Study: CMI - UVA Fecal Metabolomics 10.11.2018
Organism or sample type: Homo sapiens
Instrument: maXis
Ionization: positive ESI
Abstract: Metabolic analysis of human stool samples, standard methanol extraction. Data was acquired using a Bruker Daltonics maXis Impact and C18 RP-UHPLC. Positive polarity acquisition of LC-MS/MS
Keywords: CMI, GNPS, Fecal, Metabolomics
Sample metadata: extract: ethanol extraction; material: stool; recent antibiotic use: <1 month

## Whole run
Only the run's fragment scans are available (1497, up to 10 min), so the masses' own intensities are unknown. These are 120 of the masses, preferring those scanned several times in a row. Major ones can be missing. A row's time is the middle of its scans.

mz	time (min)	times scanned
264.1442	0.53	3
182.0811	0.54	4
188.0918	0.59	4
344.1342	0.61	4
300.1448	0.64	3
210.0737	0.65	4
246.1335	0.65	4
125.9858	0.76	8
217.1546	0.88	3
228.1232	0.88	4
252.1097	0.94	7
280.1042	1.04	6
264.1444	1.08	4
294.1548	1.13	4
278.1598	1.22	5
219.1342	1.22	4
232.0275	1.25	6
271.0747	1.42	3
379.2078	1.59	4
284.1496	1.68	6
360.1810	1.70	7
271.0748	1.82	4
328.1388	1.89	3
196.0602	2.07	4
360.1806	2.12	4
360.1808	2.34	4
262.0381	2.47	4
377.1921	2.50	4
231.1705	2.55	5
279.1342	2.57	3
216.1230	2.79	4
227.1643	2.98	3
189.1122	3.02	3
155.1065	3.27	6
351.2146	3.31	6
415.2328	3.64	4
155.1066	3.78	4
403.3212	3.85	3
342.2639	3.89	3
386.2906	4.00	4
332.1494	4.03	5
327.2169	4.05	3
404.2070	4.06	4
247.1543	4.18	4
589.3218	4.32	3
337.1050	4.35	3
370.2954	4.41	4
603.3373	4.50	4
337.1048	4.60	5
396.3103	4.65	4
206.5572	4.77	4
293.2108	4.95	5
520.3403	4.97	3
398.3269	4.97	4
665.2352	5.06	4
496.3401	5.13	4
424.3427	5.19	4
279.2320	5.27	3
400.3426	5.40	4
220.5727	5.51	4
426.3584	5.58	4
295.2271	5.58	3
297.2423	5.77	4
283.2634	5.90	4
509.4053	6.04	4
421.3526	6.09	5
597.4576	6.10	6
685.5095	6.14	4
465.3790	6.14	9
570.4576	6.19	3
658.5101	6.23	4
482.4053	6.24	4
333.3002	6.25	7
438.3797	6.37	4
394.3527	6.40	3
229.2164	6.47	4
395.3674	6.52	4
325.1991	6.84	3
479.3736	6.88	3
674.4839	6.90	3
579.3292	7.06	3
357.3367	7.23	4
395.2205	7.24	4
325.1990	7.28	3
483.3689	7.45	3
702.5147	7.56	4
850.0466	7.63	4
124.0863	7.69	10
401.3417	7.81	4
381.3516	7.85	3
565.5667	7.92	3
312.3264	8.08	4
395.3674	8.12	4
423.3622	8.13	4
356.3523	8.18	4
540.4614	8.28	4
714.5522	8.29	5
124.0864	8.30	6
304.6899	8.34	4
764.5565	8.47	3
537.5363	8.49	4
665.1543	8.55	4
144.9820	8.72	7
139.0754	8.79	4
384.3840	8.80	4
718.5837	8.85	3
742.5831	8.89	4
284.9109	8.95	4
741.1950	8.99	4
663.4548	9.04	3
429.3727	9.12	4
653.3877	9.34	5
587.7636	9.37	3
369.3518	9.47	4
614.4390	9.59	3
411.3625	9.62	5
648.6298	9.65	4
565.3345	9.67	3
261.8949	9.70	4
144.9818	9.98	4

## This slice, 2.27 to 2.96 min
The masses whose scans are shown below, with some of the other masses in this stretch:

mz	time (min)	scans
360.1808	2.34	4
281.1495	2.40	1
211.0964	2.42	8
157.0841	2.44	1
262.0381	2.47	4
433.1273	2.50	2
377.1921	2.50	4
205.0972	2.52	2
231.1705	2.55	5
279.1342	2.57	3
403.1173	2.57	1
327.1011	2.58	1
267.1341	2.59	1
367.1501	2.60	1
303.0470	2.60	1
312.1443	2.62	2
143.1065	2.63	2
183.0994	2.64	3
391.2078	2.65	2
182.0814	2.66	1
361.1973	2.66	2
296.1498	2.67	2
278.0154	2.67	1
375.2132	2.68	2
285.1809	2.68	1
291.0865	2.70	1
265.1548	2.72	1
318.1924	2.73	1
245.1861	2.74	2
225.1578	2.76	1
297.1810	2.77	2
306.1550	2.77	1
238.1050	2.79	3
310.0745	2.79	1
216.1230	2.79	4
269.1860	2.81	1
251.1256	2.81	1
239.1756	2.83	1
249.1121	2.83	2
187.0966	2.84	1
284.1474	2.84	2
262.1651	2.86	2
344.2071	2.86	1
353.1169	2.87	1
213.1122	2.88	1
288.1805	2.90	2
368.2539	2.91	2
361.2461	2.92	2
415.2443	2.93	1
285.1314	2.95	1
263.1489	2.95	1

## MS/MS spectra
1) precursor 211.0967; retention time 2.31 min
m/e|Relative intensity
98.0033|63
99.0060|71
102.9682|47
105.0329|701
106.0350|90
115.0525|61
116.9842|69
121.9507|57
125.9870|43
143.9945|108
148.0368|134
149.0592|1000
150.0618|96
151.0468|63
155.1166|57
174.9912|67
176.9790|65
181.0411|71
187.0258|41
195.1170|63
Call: C11H15O4+; most likely C11H14O4 as [M+H]+. No structure assigned. Estimated probability 0.92.
Assigned peaks:
  m/z 105.0329 C7H5O+
  m/z 149.0592 C9H9O2+
Ranked candidates for C11H14O4 [M+H]+:
  2-(2-Hydroxyethoxy)ethyl benzoate, O=C(OCCOCCO)c1ccccc1 44%
  2-(methoxymethoxy)ethyl benzoate, COCOCCOC(=O)c1ccccc1 20%
  none of these 36%

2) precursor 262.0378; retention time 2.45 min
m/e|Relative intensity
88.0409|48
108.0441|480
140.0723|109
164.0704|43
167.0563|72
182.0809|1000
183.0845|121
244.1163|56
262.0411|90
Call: C9H12NO6S+; most likely C9H11NO6S as [M+H]+. No structure assigned. Estimated probability 0.75. Class: Organic sulfuric acids and derivatives.
Assigned peaks:
  m/z 108.0441 C6H6NO+
  m/z 164.0704 C9H10NO2+
  m/z 182.0809 C9H12NO3+

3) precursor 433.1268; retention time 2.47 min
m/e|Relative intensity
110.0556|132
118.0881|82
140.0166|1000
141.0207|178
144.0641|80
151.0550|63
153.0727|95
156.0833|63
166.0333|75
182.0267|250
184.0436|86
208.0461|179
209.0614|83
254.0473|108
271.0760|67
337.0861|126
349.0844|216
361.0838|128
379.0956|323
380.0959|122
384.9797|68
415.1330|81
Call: C17H25N2O9S+; most likely C17H24N2O9S as [M+H]+. No structure assigned. A better scan would help confirm this. Estimated probability 0.76.
Assigned peaks:
  m/z 140.0166 C6H6NOS+
  m/z 151.0550 C12H7+
  m/z 153.0727 C9H13S+
  m/z 156.0833 C8H14NS+
  m/z 182.0267 C8H8NO2S+
  m/z 254.0473 C11H12NO4S+
  m/z 271.0760 C7H15N2O9+
  m/z 337.0861 C15H17N2O5S+
  m/z 349.0844 C16H17N2O5S+
  m/z 361.0838 C17H17N2O5S+
  m/z 379.0956 C17H19N2O6S+

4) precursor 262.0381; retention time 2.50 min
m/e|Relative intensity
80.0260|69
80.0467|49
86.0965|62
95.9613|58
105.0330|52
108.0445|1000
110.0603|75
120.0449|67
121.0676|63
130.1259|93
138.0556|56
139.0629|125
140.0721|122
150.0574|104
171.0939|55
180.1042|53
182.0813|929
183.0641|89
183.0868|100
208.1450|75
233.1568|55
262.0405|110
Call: C9H12NO6S+; most likely C9H11NO6S as [M+H]+. No structure assigned. Estimated probability 0.91.
Assigned peaks:
  m/z 105.0330 C7H5O+
  m/z 108.0445 C6H6NO+
  m/z 110.0603 C6H8NO+
  m/z 120.0449 C7H6NO+
  m/z 138.0556 C7H8NO2+
  m/z 139.0629 C7H9NO2+•
  m/z 182.0813 C9H12NO3+
  m/z 183.0641 C9H11O4+
  m/z 262.0405 precursor
Ranked candidates for C9H11NO6S [M+H]+:
  2-methoxyacetaminophen sulfate, COc1cc(OS(=O)(=O)O)ccc1NC(C)=O 38%
  (4-acetamido-2-methoxyphenyl) hydrogen sulfate, COc1cc(NC(C)=O)ccc1OS(=O)(=O)O 23%
  none of these 39%

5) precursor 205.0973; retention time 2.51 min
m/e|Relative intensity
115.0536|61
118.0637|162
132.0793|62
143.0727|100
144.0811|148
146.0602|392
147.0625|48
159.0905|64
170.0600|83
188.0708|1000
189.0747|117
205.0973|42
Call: [M+H]+, C11H12N2O2, C(N)(Cc1c[nH]c2ccccc12)C(=O)O, Tryptophan [level 2]. Class: Organoheterocyclic compounds / Indoles and derivatives.
Assigned peaks:
  m/z 115.0536 C9H7+
  m/z 143.0727 C10H9N+•
  m/z 144.0811 C10H10N+
  m/z 146.0602 C9H8NO+
  m/z 170.0600 C11H8NO+
  m/z 188.0708 C11H10NO2+
  m/z 205.0973 precursor

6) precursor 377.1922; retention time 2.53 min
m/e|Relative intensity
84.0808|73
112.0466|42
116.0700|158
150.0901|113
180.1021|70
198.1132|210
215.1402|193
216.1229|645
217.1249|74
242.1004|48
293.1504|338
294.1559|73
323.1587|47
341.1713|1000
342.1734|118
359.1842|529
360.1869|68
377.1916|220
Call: C16H29N2O8+; most likely C16H28N2O8 as [M+H]+. No structure assigned. Estimated probability 0.96. Class: Carboxylic acids and derivatives.
Assigned peaks:
  m/z 84.0808 C5H10N+
  m/z 116.0700 C5H10NO2+
  m/z 180.1021 C10H14NO2+
  m/z 198.1132 C10H16NO3+
  m/z 216.1229 C10H18NO4+
  m/z 323.1587 C16H23N2O5+
  m/z 341.1713 C16H25N2O6+
  m/z 377.1916 precursor
Ranked candidates for C16H28N2O8 [M+H]+:
  CC(C)C(NCC(=O)C(O)C(O)C(O)CO)C(=O)N1CCCC1C(=O)O (in silico) 14%
  none of these 86%

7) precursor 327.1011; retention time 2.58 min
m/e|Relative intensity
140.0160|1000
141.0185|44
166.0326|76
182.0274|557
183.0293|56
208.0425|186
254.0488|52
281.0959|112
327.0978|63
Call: C14H19N2O5S+; most likely C14H18N2O5S as [M+H]+. No structure assigned. Estimated probability 0.83.
Assigned peaks:
  m/z 140.0160 C6H6NOS+
  m/z 166.0326 C8H8NOS+
  m/z 182.0274 C8H8NO2S+
  m/z 208.0425 C10H10NO2S+
  m/z 254.0488 C11H12NO4S+
  m/z 281.0959 C13H17N2O3S+
  m/z 327.0978 precursor

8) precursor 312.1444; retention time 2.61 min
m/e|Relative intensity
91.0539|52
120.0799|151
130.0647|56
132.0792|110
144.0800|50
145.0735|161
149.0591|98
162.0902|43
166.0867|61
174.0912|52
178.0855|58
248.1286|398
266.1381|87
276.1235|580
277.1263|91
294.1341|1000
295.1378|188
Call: C15H22NO6+; most likely C15H21NO6 as [M+H]+. No structure assigned. Estimated probability 0.99.
Assigned peaks:
  m/z 91.0539 C7H7+
  m/z 120.0799 C8H10N+
  m/z 130.0647 C9H8N+
  m/z 144.0800 C10H10N+
  m/z 149.0591 C9H9O2+
  m/z 162.0902 C10H12NO+
  m/z 166.0867 C9H12NO2+
  m/z 174.0912 C11H12NO+
  m/z 178.0855 C10H12NO2+
  m/z 248.1286 C14H18NO3+
  m/z 266.1381 C14H20NO4+
  m/z 276.1235 C15H18NO4+
  m/z 294.1341 C15H20NO5+
Ranked candidates for C15H21NO6 [M+H]+:
  CC1OC(O)(CNC(Cc2ccccc2)C(=O)O)C(O)C1O (in silico) 13%
  none of these 87%

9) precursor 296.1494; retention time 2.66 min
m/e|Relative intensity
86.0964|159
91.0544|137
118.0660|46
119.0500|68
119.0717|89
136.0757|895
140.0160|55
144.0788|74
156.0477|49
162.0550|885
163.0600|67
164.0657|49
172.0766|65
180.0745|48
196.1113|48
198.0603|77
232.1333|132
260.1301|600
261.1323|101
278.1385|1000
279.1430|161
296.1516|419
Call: Ion formula probably C15H22NO5+. Estimated probability 0.51.
Assigned peaks:
  m/z 86.0964 C5H12N+
  m/z 91.0544 C7H7+
  m/z 136.0757 C8H10NO+
  m/z 162.0550 C9H8NO2+
  m/z 196.1113 C14H14N+
  m/z 232.1333 C14H18NO2+
  m/z 278.1385 C15H20NO4+
  m/z 296.1516 precursor

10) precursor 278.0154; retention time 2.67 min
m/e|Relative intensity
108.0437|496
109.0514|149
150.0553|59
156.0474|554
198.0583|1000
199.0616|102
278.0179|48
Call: Tentatively 3-(methylthio)acetaminophen sulfate, CSc1cc(NC(C)=O)ccc1OS(=O)(=O)O (C9H11NO5S2, [M+H]+). Estimated probability 0.56. Class: Organic sulfuric acids and derivatives.
Assigned peaks:
  m/z 108.0437 C6H6NO+
  m/z 109.0514 C6H7NO+•
  m/z 150.0553 C8H8NO2+
  m/z 156.0474 C7H10NOS+
  m/z 198.0583 C9H12NO2S+
  m/z 278.0179 precursor
Ranked candidates for C9H11NO5S2 [M+H]+:
  3-(methylthio)acetaminophen sulfate, CSc1cc(NC(C)=O)ccc1OS(=O)(=O)O 56%
  none of these 44%

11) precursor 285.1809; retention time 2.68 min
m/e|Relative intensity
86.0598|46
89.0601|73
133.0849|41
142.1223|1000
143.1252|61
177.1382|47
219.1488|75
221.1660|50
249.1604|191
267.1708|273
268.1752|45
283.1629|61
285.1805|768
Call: C14H25N2O4+; most likely C14H24N2O4 as [M+H]+. No structure assigned. Estimated probability 0.95. Class: Carboxylic acids and derivatives.
Assigned peaks:
  m/z 86.0598 C4H8NO+
  m/z 142.1223 C8H16NO+
  m/z 177.1382 C11H17N2+
  m/z 219.1488 C13H19N2O+
  m/z 249.1604 C14H21N2O2+
  m/z 267.1708 C14H23N2O3+
  m/z 285.1805 precursor

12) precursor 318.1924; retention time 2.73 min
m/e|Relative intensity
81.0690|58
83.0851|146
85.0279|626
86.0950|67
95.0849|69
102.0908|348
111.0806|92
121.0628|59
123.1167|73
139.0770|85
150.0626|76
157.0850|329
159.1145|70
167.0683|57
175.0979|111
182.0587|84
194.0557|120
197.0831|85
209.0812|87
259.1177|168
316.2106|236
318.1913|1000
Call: acylcarnitine; CAR 8:1;O2; C15H27NO6; [M+H]+.
Assigned peaks:
  m/z 81.0690 C6H9+
  m/z 83.0851 C6H11+
  m/z 85.0279 C4H5O2+
  m/z 95.0849 C7H11+
  m/z 102.0908 C5H12NO+
  m/z 111.0806 C7H11O+
  m/z 123.1167 C9H15+
  m/z 157.0850 C8H13O3+
  m/z 259.1177 C12H19O6+
  m/z 318.1913 precursor

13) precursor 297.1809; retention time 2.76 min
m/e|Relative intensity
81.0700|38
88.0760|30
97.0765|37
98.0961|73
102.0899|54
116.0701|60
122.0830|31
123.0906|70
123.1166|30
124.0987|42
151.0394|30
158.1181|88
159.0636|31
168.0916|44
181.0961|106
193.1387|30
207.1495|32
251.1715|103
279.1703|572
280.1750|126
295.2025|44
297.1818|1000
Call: Composition C15H25N2O4+; not identified further. Estimated probability 0.99.
Assigned peaks:
  m/z 81.0700 C6H9+
  m/z 88.0760 C4H10NO+
  m/z 97.0765 C5H9N2+
  m/z 98.0961 C6H12N+
  m/z 116.0701 C5H10NO2+
  m/z 123.0906 C7H11N2+
  m/z 123.1166 C9H15+
  m/z 151.0394 C8H7O3+
  m/z 158.1181 C8H16NO2+
  m/z 181.0961 C9H13N2O2+
  m/z 207.1495 C12H19N2O+
  m/z 279.1703 C15H23N2O3+
  m/z 297.1818 precursor

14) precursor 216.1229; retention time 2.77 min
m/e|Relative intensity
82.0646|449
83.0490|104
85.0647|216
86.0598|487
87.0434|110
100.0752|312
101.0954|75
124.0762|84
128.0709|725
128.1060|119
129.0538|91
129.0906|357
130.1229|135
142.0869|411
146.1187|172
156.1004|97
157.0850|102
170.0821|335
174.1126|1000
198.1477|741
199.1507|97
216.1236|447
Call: Composition C10H18NO4+; not identified further. Estimated probability 0.99.
Assigned peaks:
  m/z 82.0646 C5H8N+
  m/z 83.0490 C5H7O+
  m/z 85.0647 C5H9O+
  m/z 86.0598 C4H8NO+
  m/z 87.0434 C4H7O2+
  m/z 100.0752 C5H10NO+
  m/z 101.0954 C6H13O+
  m/z 124.0762 C7H10NO+
  m/z 128.0709 C6H10NO2+
  m/z 128.1060 C7H14NO+
  m/z 129.0538 C6H9O3+
  m/z 129.0906 C7H13O2+
  m/z 130.1229 C7H16NO+
  m/z 142.0869 C7H12NO2+
  m/z 157.0850 C8H13O3+
  m/z 174.1126 C8H16NO3+
  m/z 216.1236 precursor

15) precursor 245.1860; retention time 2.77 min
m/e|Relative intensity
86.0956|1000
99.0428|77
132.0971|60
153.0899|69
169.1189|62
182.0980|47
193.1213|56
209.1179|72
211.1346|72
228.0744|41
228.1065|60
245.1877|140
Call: C12H25N2O3+; most likely C12H24N2O3 as [M+H]+. No structure assigned. Estimated probability 0.90. Class: Carboxylic acids and derivatives.
Assigned peaks:
  m/z 86.0956 C5H12N+
  m/z 153.0899 C9H13O2+
  m/z 245.1877 precursor
Ranked candidates for C12H24N2O3 [M+H]+:
  Leucylleucine, CC(C)CC(N)C(=O)NC(CC(C)C)C(=O)O 22%
  H-Leu-Ile-OH, CCC(C)C(NC(=O)C(N)CC(C)C)C(=O)O 7%
  none of these 71%

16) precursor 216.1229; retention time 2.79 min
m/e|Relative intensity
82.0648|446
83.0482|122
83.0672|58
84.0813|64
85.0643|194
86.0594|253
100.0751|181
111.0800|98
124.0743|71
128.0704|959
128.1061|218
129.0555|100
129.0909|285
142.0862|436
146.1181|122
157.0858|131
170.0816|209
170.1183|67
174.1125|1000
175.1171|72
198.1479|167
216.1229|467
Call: Composition C10H18NO4+; not identified further. Estimated probability 0.99.
Assigned peaks:
  m/z 82.0648 C5H8N+
  m/z 83.0482 C5H7O+
  m/z 84.0813 C5H10N+
  m/z 85.0643 C5H9O+
  m/z 86.0594 C4H8NO+
  m/z 100.0751 C5H10NO+
  m/z 111.0800 C7H11O+
  m/z 128.0704 C6H10NO2+
  m/z 128.1061 C7H14NO+
  m/z 129.0909 C7H13O2+
  m/z 142.0862 C7H12NO2+
  m/z 146.1181 C7H16NO2+
  m/z 157.0858 C8H13O3+
  m/z 170.0816 C8H12NO3+
  m/z 170.1183 C9H16NO2+
  m/z 174.1125 C8H16NO3+
  m/z 216.1229 precursor

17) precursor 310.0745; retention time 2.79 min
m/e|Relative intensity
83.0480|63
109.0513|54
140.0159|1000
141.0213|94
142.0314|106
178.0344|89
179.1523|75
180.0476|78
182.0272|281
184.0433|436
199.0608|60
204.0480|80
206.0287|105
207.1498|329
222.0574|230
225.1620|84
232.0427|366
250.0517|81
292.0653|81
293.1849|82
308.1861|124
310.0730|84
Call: C14H16NO5S+; most likely C14H15NO5S as [M+H]+. No structure assigned. Estimated probability 0.82.
Assigned peaks:
  m/z 140.0159 C6H6NOS+
  m/z 142.0314 C6H8NOS+
  m/z 180.0476 C9H10NOS+
  m/z 182.0272 C8H8NO2S+
  m/z 184.0433 C8H10NO2S+
  m/z 199.0608 C9H11O5+
  m/z 204.0480 C11H10NOS+
  m/z 222.0574 C11H12NO2S+
  m/z 232.0427 C12H10NO2S+
  m/z 310.0730 precursor

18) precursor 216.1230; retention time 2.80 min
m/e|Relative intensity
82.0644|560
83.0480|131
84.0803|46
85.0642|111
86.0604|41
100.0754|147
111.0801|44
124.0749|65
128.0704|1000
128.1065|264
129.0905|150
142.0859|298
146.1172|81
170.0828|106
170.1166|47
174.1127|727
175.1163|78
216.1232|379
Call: Composition C10H18NO4+; not identified further. Estimated probability 0.99.
Assigned peaks:
  m/z 82.0644 C5H8N+
  m/z 84.0803 C5H10N+
  m/z 85.0642 C5H9O+
  m/z 86.0604 C4H8NO+
  m/z 100.0754 C5H10NO+
  m/z 111.0801 C7H11O+
  m/z 124.0749 C7H10NO+
  m/z 128.0704 C6H10NO2+
  m/z 128.1065 C7H14NO+
  m/z 129.0905 C7H13O2+
  m/z 142.0859 C7H12NO2+
  m/z 146.1172 C7H16NO2+
  m/z 170.1166 C9H16NO2+
  m/z 174.1127 C8H16NO3+
  m/z 216.1232 precursor

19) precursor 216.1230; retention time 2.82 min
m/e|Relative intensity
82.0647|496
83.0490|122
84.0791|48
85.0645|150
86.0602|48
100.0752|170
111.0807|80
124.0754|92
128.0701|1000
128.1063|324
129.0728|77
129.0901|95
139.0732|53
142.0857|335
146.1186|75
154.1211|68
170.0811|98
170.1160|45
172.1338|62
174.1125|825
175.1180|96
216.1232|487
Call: Composition C10H18NO4+; not identified further. Estimated probability 0.99.
Assigned peaks:
  m/z 82.0647 C5H8N+
  m/z 83.0490 C5H7O+
  m/z 85.0645 C5H9O+
  m/z 86.0602 C4H8NO+
  m/z 100.0752 C5H10NO+
  m/z 111.0807 C7H11O+
  m/z 124.0754 C7H10NO+
  m/z 128.0701 C6H10NO2+
  m/z 128.1063 C7H14NO+
  m/z 129.0901 C7H13O2+
  m/z 142.0857 C7H12NO2+
  m/z 170.0811 C8H12NO3+
  m/z 172.1338 C9H18NO2+
  m/z 174.1125 C8H16NO3+
  m/z 216.1232 precursor

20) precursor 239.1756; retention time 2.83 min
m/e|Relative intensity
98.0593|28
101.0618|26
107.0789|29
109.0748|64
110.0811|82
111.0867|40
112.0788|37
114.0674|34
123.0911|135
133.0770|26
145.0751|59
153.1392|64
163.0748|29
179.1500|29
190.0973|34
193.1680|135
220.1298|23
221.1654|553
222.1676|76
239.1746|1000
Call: Composition C13H23N2O2+; not identified further. Estimated probability 0.96.
Assigned peaks:
  m/z 98.0593 C5H8NO+
  m/z 123.0911 C7H11N2+
  m/z 153.1392 C9H17N2+
  m/z 221.1654 C13H21N2O+
  m/z 239.1746 precursor

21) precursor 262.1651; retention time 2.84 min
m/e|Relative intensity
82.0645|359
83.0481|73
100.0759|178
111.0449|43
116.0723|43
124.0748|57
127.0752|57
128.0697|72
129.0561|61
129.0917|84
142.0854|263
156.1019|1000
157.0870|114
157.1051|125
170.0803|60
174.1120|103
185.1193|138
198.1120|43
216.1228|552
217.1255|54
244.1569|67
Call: C12H24NO5+; most likely C12H23NO5 as [M+H]+. No structure assigned. Estimated probability 0.99. Class: Carboxylic acids and derivatives.
Assigned peaks:
  m/z 82.0645 C5H8N+
  m/z 83.0481 C5H7O+
  m/z 100.0759 C5H10NO+
  m/z 111.0449 C6H7O2+
  m/z 124.0748 C7H10NO+
  m/z 127.0752 C7H11O2+
  m/z 128.0697 C6H10NO2+
  m/z 129.0917 C7H13O2+
  m/z 142.0854 C7H12NO2+
  m/z 156.1019 C8H14NO2+
  m/z 174.1120 C8H16NO3+
  m/z 198.1120 C10H16NO3+
  m/z 216.1228 C10H18NO4+

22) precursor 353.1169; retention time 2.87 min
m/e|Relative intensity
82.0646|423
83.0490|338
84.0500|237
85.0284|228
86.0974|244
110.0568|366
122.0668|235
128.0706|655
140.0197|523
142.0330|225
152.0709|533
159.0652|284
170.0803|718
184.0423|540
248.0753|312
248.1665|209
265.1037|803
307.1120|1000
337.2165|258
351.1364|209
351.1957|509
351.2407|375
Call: Ion formula probably C16H21N2O5S+.

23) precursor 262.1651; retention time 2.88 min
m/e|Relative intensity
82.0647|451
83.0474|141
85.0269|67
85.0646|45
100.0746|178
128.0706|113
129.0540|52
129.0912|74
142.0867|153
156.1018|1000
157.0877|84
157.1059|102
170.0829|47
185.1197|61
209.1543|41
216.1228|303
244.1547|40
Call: C12H24NO5+; most likely C12H23NO5 as [M+H]+. No structure assigned. Estimated probability 0.99. Class: Carboxylic acids and derivatives.
Assigned peaks:
  m/z 82.0647 C5H8N+
  m/z 85.0646 C5H9O+
  m/z 100.0746 C5H10NO+
  m/z 128.0706 C6H10NO2+
  m/z 129.0540 C6H9O3+
  m/z 129.0912 C7H13O2+
  m/z 142.0867 C7H12NO2+
  m/z 156.1018 C8H14NO2+
  m/z 216.1228 C10H18NO4+
  m/z 244.1547 C12H22NO4+

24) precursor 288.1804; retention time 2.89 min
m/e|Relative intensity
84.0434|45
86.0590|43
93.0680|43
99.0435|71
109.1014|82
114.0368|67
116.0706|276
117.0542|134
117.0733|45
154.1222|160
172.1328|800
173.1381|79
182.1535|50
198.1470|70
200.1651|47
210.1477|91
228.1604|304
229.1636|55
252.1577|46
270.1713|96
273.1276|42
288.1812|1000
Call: Composition C14H26NO5+; not identified further. Estimated probability 0.99.
Assigned peaks:
  m/z 84.0434 C4H6NO+
  m/z 86.0590 C4H8NO+
  m/z 99.0435 C5H7O2+
  m/z 109.1014 C8H13+
  m/z 116.0706 C5H10NO2+
  m/z 117.0542 C5H9O3+
  m/z 154.1222 C9H16NO+
  m/z 172.1328 C9H18NO2+
  m/z 182.1535 C11H20NO+
  m/z 200.1651 C11H22NO2+
  m/z 210.1477 C12H20NO2+
  m/z 288.1812 precursor

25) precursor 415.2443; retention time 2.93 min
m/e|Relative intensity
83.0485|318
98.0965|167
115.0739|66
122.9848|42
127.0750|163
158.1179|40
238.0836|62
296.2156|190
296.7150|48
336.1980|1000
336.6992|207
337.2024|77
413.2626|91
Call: Small ions: 127.0750 C7H11O2+, 98.0965 C6H12N+. Candidate ion formulas, none certain: C21H39N2O2S2+ 0.39. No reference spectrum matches.

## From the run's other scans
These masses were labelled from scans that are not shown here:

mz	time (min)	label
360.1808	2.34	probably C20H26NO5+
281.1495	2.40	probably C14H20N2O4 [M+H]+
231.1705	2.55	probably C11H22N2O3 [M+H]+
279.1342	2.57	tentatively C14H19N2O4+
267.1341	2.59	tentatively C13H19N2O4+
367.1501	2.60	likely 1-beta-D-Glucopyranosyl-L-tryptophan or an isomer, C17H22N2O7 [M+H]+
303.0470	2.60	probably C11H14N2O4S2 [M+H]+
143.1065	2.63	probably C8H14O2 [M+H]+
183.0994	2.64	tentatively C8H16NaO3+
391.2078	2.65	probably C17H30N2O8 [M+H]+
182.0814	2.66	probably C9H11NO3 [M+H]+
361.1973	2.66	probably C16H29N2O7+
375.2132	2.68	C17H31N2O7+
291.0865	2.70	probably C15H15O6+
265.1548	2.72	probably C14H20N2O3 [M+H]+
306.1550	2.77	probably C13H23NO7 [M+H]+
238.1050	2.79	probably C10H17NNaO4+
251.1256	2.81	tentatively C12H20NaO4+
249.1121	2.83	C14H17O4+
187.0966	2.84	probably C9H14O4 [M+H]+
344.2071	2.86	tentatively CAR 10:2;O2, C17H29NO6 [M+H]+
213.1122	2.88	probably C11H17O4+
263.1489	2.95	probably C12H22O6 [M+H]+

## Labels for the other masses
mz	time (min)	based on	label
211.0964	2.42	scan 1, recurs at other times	probably C11H14O4 [M+H]+ (perhaps background, or a peak's tail)
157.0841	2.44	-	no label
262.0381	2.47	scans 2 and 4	probably C9H11NO6S [M+H]+
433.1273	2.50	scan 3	probably C17H24N2O9S [M+H]+
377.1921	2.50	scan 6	probably C16H28N2O8 [M+H]+
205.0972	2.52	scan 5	putatively Tryptophan, C11H12N2O2 [M+H]+
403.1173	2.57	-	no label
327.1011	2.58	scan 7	probably C14H18N2O5S [M+H]+
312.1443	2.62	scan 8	probably C15H21NO6 [M+H]+
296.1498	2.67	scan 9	tentatively C15H22NO5+
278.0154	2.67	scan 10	tentatively 3-(methylthio)acetaminophen sulfate, C9H11NO5S2 [M+H]+
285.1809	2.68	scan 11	probably C14H24N2O4 [M+H]+
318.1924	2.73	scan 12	CAR 8:1;O2, C15H27NO6 [M+H]+
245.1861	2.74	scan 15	probably C12H24N2O3 [M+H]+
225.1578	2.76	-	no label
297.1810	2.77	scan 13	C15H25N2O4+
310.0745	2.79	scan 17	probably C14H15NO5S [M+H]+
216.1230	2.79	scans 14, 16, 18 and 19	C10H18NO4+
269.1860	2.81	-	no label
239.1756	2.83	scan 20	C13H23N2O2+
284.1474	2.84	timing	probably [M+Na]+ of the molecule that gives 262.1651 (C12H23NO5)
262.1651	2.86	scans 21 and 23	probably C12H23NO5 [M+H]+
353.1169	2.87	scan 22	tentatively C16H21N2O5S+
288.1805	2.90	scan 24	C14H26NO5+
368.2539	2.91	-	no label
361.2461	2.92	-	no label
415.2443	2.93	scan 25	no label
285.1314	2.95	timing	probably [M+Na]+ of the molecule that gives 263.1489 (C12H22O6)

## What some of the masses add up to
- At 2.86 min, 2 masses probably come from one molecule, C12H23NO5: 262.1651 [M+H]+ and 284.1474 [M+Na]+.
- At 2.95 min, 2 masses probably come from one molecule, C12H22O6: 263.1489 [M+H]+ and 285.1314 [M+Na]+.